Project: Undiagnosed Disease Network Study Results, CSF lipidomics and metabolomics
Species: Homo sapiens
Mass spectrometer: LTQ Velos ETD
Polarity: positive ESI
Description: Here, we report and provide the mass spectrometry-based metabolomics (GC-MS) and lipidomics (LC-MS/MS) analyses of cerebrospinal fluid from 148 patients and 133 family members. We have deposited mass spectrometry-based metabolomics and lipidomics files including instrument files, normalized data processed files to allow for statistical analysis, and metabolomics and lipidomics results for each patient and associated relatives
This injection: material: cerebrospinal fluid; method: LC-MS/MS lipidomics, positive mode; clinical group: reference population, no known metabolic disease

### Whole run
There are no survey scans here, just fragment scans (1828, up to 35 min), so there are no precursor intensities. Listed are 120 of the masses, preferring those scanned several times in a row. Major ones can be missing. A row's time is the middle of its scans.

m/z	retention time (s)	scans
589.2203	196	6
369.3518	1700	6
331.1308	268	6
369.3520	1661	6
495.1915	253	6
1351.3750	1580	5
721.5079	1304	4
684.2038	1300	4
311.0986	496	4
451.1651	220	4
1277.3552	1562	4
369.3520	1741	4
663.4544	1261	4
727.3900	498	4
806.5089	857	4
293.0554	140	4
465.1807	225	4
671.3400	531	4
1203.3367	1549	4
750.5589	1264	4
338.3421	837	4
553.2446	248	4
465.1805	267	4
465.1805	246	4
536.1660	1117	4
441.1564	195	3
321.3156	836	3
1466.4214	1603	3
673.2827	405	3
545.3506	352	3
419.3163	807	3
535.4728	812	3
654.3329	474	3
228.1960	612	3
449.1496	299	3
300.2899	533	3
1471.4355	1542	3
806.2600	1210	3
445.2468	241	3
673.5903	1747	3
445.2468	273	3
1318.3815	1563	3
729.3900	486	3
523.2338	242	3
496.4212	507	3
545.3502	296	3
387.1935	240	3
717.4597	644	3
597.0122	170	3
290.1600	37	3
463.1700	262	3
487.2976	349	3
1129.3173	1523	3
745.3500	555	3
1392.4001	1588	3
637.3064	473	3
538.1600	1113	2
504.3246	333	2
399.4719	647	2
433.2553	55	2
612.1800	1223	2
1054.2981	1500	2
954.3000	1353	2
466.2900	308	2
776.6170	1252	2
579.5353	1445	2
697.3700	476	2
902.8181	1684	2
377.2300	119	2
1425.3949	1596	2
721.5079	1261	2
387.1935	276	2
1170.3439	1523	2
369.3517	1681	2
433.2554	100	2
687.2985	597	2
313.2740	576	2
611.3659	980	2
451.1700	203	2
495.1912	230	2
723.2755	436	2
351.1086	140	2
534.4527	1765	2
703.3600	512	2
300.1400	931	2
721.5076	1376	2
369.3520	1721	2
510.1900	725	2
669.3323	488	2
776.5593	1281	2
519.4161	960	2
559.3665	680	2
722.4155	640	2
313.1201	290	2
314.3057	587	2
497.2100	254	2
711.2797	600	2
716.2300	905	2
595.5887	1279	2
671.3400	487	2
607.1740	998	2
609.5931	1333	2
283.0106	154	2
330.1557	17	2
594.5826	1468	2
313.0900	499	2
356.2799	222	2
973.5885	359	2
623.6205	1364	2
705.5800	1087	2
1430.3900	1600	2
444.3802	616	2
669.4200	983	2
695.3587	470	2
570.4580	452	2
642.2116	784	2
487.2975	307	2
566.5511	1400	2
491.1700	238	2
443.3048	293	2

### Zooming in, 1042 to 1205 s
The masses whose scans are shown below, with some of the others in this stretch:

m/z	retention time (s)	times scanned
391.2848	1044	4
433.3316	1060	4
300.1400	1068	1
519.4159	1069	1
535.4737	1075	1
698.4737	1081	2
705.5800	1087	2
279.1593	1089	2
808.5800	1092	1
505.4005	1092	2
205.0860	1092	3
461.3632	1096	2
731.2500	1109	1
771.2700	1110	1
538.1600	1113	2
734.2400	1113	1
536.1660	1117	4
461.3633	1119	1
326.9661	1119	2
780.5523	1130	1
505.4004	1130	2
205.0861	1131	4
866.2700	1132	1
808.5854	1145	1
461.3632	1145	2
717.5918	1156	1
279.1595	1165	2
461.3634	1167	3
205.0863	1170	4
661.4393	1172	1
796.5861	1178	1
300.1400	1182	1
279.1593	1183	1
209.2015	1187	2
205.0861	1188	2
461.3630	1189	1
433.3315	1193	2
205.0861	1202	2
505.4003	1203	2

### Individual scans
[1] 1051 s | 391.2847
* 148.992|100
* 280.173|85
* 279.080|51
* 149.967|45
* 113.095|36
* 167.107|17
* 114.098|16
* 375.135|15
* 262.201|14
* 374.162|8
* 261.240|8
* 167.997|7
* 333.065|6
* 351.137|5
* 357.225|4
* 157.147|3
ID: Tentative composition C24H39O4+. Much of the strong signal is not assigned to this ion.

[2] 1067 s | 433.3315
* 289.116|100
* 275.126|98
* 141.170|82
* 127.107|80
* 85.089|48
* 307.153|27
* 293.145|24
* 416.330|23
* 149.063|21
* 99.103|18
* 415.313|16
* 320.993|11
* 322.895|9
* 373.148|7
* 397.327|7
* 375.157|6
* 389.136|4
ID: Tentative composition C27H45O4+. This scan alone may not settle the call. Much of the strong signal is not assigned to this ion.

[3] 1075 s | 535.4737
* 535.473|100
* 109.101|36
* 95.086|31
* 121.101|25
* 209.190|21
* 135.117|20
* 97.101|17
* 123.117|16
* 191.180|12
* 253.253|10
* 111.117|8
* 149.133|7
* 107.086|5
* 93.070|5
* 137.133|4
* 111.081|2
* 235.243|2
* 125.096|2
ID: Tentative composition C34H63O4+.
Fragment ions:
535.473: C34H63O4+ (precursor)
253.253: C17H33O+
235.243: C17H31+
209.190: C14H25O+
191.180: C14H23+
149.133: C11H17+
137.133: C10H17+
135.117: C10H15+
125.096: C8H13O+
123.117: C9H15+
121.101: C9H13+
111.117: C8H15+
111.081: C7H11O+
109.101: C8H13+
107.086: C8H11+
97.101: C7H13+
95.086: C7H11+
93.070: C7H9+

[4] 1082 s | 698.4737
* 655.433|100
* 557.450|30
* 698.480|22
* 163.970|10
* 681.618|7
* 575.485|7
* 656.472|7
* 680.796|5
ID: Likely formula C36H70NO8P ([M+Na]+, ion C36H70NNaO8P+). Class: Glycerophospholipids. This scan alone may not settle the call.
Fragment ions:
698.480: C36H70NNaO8P+ (precursor)
655.433: C34H65NaO8P+ (C2H5N lost)

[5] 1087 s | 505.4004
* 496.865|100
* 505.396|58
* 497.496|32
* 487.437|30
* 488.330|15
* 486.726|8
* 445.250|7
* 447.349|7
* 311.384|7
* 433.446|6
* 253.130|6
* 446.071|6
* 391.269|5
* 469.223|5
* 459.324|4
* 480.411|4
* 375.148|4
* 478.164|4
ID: Tentative composition C30H53N2O4+. This scan alone may not settle the call. Much of the strong signal is not assigned to this ion.

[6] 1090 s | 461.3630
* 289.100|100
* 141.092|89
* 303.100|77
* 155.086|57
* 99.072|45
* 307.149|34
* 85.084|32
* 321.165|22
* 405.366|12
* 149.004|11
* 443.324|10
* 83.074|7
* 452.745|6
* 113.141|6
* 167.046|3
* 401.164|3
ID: The ion is C29H49O4+. This scan alone may not settle the call. Much of the strong signal is not assigned to this ion.

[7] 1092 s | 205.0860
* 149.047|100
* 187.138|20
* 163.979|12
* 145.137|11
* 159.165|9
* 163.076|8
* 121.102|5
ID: Reads as siloxane background ion.

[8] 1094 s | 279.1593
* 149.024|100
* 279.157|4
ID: Likely formula C16H22O4 ([M+H]+, ion C16H23O4+). Class: Benzene and substituted derivatives.
Fragment ions:
279.157: C16H23O4+ (precursor)
149.024: C8H5O3+

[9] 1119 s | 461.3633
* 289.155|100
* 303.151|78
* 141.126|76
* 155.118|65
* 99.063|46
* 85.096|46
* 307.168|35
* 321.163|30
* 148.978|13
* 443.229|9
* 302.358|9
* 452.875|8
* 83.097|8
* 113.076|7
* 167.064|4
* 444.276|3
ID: Tentative composition C29H49O4+. This scan alone may not settle the call. Much of the strong signal is not assigned to this ion.

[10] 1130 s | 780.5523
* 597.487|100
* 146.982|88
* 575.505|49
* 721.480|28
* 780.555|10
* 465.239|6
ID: Likely formula C42H80NO8P ([M+Na]+, ion C42H80NNaO8P+). Class: Glycerophospholipids.
Fragment ions:
780.555: C42H80NNaO8P+ (precursor)
721.480: C39H71NaO8P+ (C3H9N lost)
465.239: C23H39NaO6P+
146.982: C2H5NaO4P+

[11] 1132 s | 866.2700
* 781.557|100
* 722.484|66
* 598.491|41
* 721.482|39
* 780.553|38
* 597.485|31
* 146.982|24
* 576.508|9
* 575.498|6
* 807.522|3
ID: Reads as siloxane background ion. This scan alone may not settle the call.

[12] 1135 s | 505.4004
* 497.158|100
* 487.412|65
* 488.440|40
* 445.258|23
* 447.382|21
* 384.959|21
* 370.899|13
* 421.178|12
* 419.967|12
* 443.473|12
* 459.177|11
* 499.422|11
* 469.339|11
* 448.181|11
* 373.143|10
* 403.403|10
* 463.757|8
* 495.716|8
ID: Tentative composition C30H53N2O4+. This scan alone may not settle the call. Much of the strong signal is not assigned to this ion.

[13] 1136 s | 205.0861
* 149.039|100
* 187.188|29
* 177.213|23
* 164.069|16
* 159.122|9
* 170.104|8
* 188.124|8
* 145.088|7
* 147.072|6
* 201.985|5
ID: Tentative composition C12H13O3+.

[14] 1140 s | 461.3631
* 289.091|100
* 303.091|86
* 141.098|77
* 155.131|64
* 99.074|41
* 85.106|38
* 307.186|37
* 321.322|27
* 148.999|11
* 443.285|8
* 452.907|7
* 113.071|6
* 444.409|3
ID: Tentative composition C29H49O4+. This scan alone may not settle the call. Much of the strong signal is not assigned to this ion.

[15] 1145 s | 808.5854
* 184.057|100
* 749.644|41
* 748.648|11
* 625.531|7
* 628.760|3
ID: Tentative composition C46H83NO8P+.

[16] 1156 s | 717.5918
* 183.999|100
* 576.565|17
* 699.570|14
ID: The ion is C40H82N2O6P+. This scan alone may not settle the call.

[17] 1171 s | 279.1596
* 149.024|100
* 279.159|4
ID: Likely formula C16H22O4 ([M+H]+, ion C16H23O4+). Class: Benzene and substituted derivatives.
Fragment ions:
279.159: C16H23O4+ (precursor)
149.024: C8H5O3+
Possible structures for C16H22O4 [M+H]+ (probability):
Diisobutyl phthalate, CC(C)COC(=O)c1ccccc1C(=O)OCC(C)C: 0.16
Octyl hydrogen phthalate, CCCCCCCCOC(=O)c1ccccc1C(=O)O: 0.06
Dibutyl phthalate, CCCCOC(=O)c1ccccc1C(=O)OCCCC: 0.06
other: 0.72

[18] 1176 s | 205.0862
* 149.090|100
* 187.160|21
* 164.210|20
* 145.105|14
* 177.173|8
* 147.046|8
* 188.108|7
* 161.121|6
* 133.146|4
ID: Tentative composition C12H13O3+. This scan alone may not settle the call. Much of the strong signal is not assigned to this ion.

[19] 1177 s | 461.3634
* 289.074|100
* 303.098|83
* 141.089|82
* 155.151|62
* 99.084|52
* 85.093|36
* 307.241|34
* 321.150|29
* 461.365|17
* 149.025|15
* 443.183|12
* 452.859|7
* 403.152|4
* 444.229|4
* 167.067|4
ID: Tentative composition C29H49O4+. This scan alone may not settle the call. Much of the strong signal is not assigned to this ion.

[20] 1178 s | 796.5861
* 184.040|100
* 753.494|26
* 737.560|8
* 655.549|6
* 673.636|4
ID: Tentative composition C45H83NO8P+.
Fragment ions:
184.040: C11H6NO2+

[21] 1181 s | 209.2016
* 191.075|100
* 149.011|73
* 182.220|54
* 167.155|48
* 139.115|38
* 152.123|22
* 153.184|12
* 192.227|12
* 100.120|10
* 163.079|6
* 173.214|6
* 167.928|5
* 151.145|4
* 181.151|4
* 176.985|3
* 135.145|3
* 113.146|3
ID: Losses from the precursor: C3H6 to 167.155. Fragments with one fitting formula: 167.155 C10H19N2+.

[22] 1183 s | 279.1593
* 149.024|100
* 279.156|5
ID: Likely formula C16H22O4 ([M+H]+, ion C16H23O4+). Class: Benzene and substituted derivatives.
Fragment ions:
149.024: C8H5O3+

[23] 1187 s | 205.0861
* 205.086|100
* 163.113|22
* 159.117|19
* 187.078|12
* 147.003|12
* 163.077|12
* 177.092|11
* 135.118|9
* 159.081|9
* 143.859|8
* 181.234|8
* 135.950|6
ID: Tentative composition C12H13O3+.

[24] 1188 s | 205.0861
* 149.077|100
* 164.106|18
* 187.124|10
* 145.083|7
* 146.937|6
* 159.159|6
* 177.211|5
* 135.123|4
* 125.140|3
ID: Tentative composition C12H13O3+. This scan alone may not settle the call. Much of the strong signal is not assigned to this ion.

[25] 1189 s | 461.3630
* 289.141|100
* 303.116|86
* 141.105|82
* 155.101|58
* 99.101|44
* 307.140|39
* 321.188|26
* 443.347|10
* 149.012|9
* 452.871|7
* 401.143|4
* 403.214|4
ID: The ion is C29H49O4+. This scan alone may not settle the call. Much of the strong signal is not assigned to this ion.

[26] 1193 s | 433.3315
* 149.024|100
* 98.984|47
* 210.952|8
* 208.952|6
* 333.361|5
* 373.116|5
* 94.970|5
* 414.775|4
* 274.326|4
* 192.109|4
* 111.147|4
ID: Tentative composition C27H45O4+.
Fragment ions:
149.024: C8H5O3+
Possible structures for C27H44O4 [M+H]+ (probability):
2-O-decyl 1-O-nonyl benzene-1,2-dicarboxylate, CCCCCCCCCCOC(=O)c1ccccc1C(=O)OCCCCCCCCC: 0.16
other: 0.84

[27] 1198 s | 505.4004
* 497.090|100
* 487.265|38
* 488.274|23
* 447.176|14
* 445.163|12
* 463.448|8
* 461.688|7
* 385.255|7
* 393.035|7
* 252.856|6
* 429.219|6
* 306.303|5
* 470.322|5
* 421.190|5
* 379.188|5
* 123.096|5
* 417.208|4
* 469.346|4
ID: Tentative composition C30H53N2O4+. This scan alone may not settle the call. Much of the strong signal is not assigned to this ion.

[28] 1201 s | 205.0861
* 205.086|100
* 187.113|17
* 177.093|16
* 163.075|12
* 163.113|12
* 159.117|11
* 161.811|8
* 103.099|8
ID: Tentative composition C12H13O3+. This scan alone may not settle the call.

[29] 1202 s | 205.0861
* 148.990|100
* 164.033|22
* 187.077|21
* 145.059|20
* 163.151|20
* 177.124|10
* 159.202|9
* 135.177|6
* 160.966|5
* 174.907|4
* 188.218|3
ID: Tentative composition C12H13O3+. This scan alone may not settle the call. Much of the strong signal is not assigned to this ion.

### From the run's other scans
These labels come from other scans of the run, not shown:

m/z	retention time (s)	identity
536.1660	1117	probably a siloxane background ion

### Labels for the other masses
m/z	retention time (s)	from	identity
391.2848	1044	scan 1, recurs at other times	tentatively C24H39O4+ (the spectrum may be mixed) (perhaps background, or a peak's tail)
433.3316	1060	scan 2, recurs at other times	tentatively C27H45O4+ (the spectrum may be mixed) (perhaps background, or a peak's tail)
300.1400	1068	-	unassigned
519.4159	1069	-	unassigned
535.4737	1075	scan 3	tentatively C34H63O4+
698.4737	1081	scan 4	probably C36H70NO8P [M+Na]+
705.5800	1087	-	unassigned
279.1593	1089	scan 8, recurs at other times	probably C16H22O4 [M+H]+ (perhaps background, or a peak's tail)
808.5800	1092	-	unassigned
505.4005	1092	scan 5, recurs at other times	tentatively C30H53N2O4+ (the spectrum may be mixed) (perhaps background, or a peak's tail)
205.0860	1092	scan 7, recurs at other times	probably a siloxane background ion (perhaps background, or a peak's tail)
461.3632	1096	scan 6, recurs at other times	probably C29H49O4+ (the spectrum may be mixed) (perhaps background, or a peak's tail)
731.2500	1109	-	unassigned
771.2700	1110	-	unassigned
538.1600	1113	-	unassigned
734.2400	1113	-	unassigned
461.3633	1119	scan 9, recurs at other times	tentatively C29H49O4+ (the spectrum may be mixed) (perhaps background, or a peak's tail)
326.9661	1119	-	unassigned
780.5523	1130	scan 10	probably C42H80NO8P [M+Na]+
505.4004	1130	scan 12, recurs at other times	tentatively C30H53N2O4+ (the spectrum may be mixed) (perhaps background, or a peak's tail)
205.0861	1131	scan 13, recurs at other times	tentatively C12H13O3+ (perhaps background, or a peak's tail)
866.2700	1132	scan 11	probably a siloxane background ion
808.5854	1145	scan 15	tentatively C46H83NO8P+
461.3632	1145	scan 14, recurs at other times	tentatively C29H49O4+ (the spectrum may be mixed) (perhaps background, or a peak's tail)
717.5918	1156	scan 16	probably C40H82N2O6P+
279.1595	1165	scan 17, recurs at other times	probably C16H22O4 [M+H]+ (perhaps background, or a peak's tail)
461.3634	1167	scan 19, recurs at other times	tentatively C29H49O4+ (the spectrum may be mixed) (perhaps background, or a peak's tail)
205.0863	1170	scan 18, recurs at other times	tentatively C12H13O3+ (the spectrum may be mixed) (perhaps background, or a peak's tail)
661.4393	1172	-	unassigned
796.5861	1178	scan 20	tentatively C45H83NO8P+
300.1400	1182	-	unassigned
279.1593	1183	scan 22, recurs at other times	probably C16H22O4 [M+H]+ (perhaps background, or a peak's tail)
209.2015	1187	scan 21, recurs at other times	unassigned (perhaps background, or a peak's tail)
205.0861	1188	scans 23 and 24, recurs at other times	tentatively C12H13O3+ (perhaps background, or a peak's tail)
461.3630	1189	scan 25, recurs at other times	probably C29H49O4+ (the spectrum may be mixed) (perhaps background, or a peak's tail)
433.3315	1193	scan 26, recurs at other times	tentatively C27H45O4+ (perhaps background, or a peak's tail)
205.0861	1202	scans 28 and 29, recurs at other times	tentatively C12H13O3+ (perhaps background, or a peak's tail)
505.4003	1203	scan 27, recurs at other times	tentatively C30H53N2O4+ (the spectrum may be mixed) (perhaps background, or a peak's tail)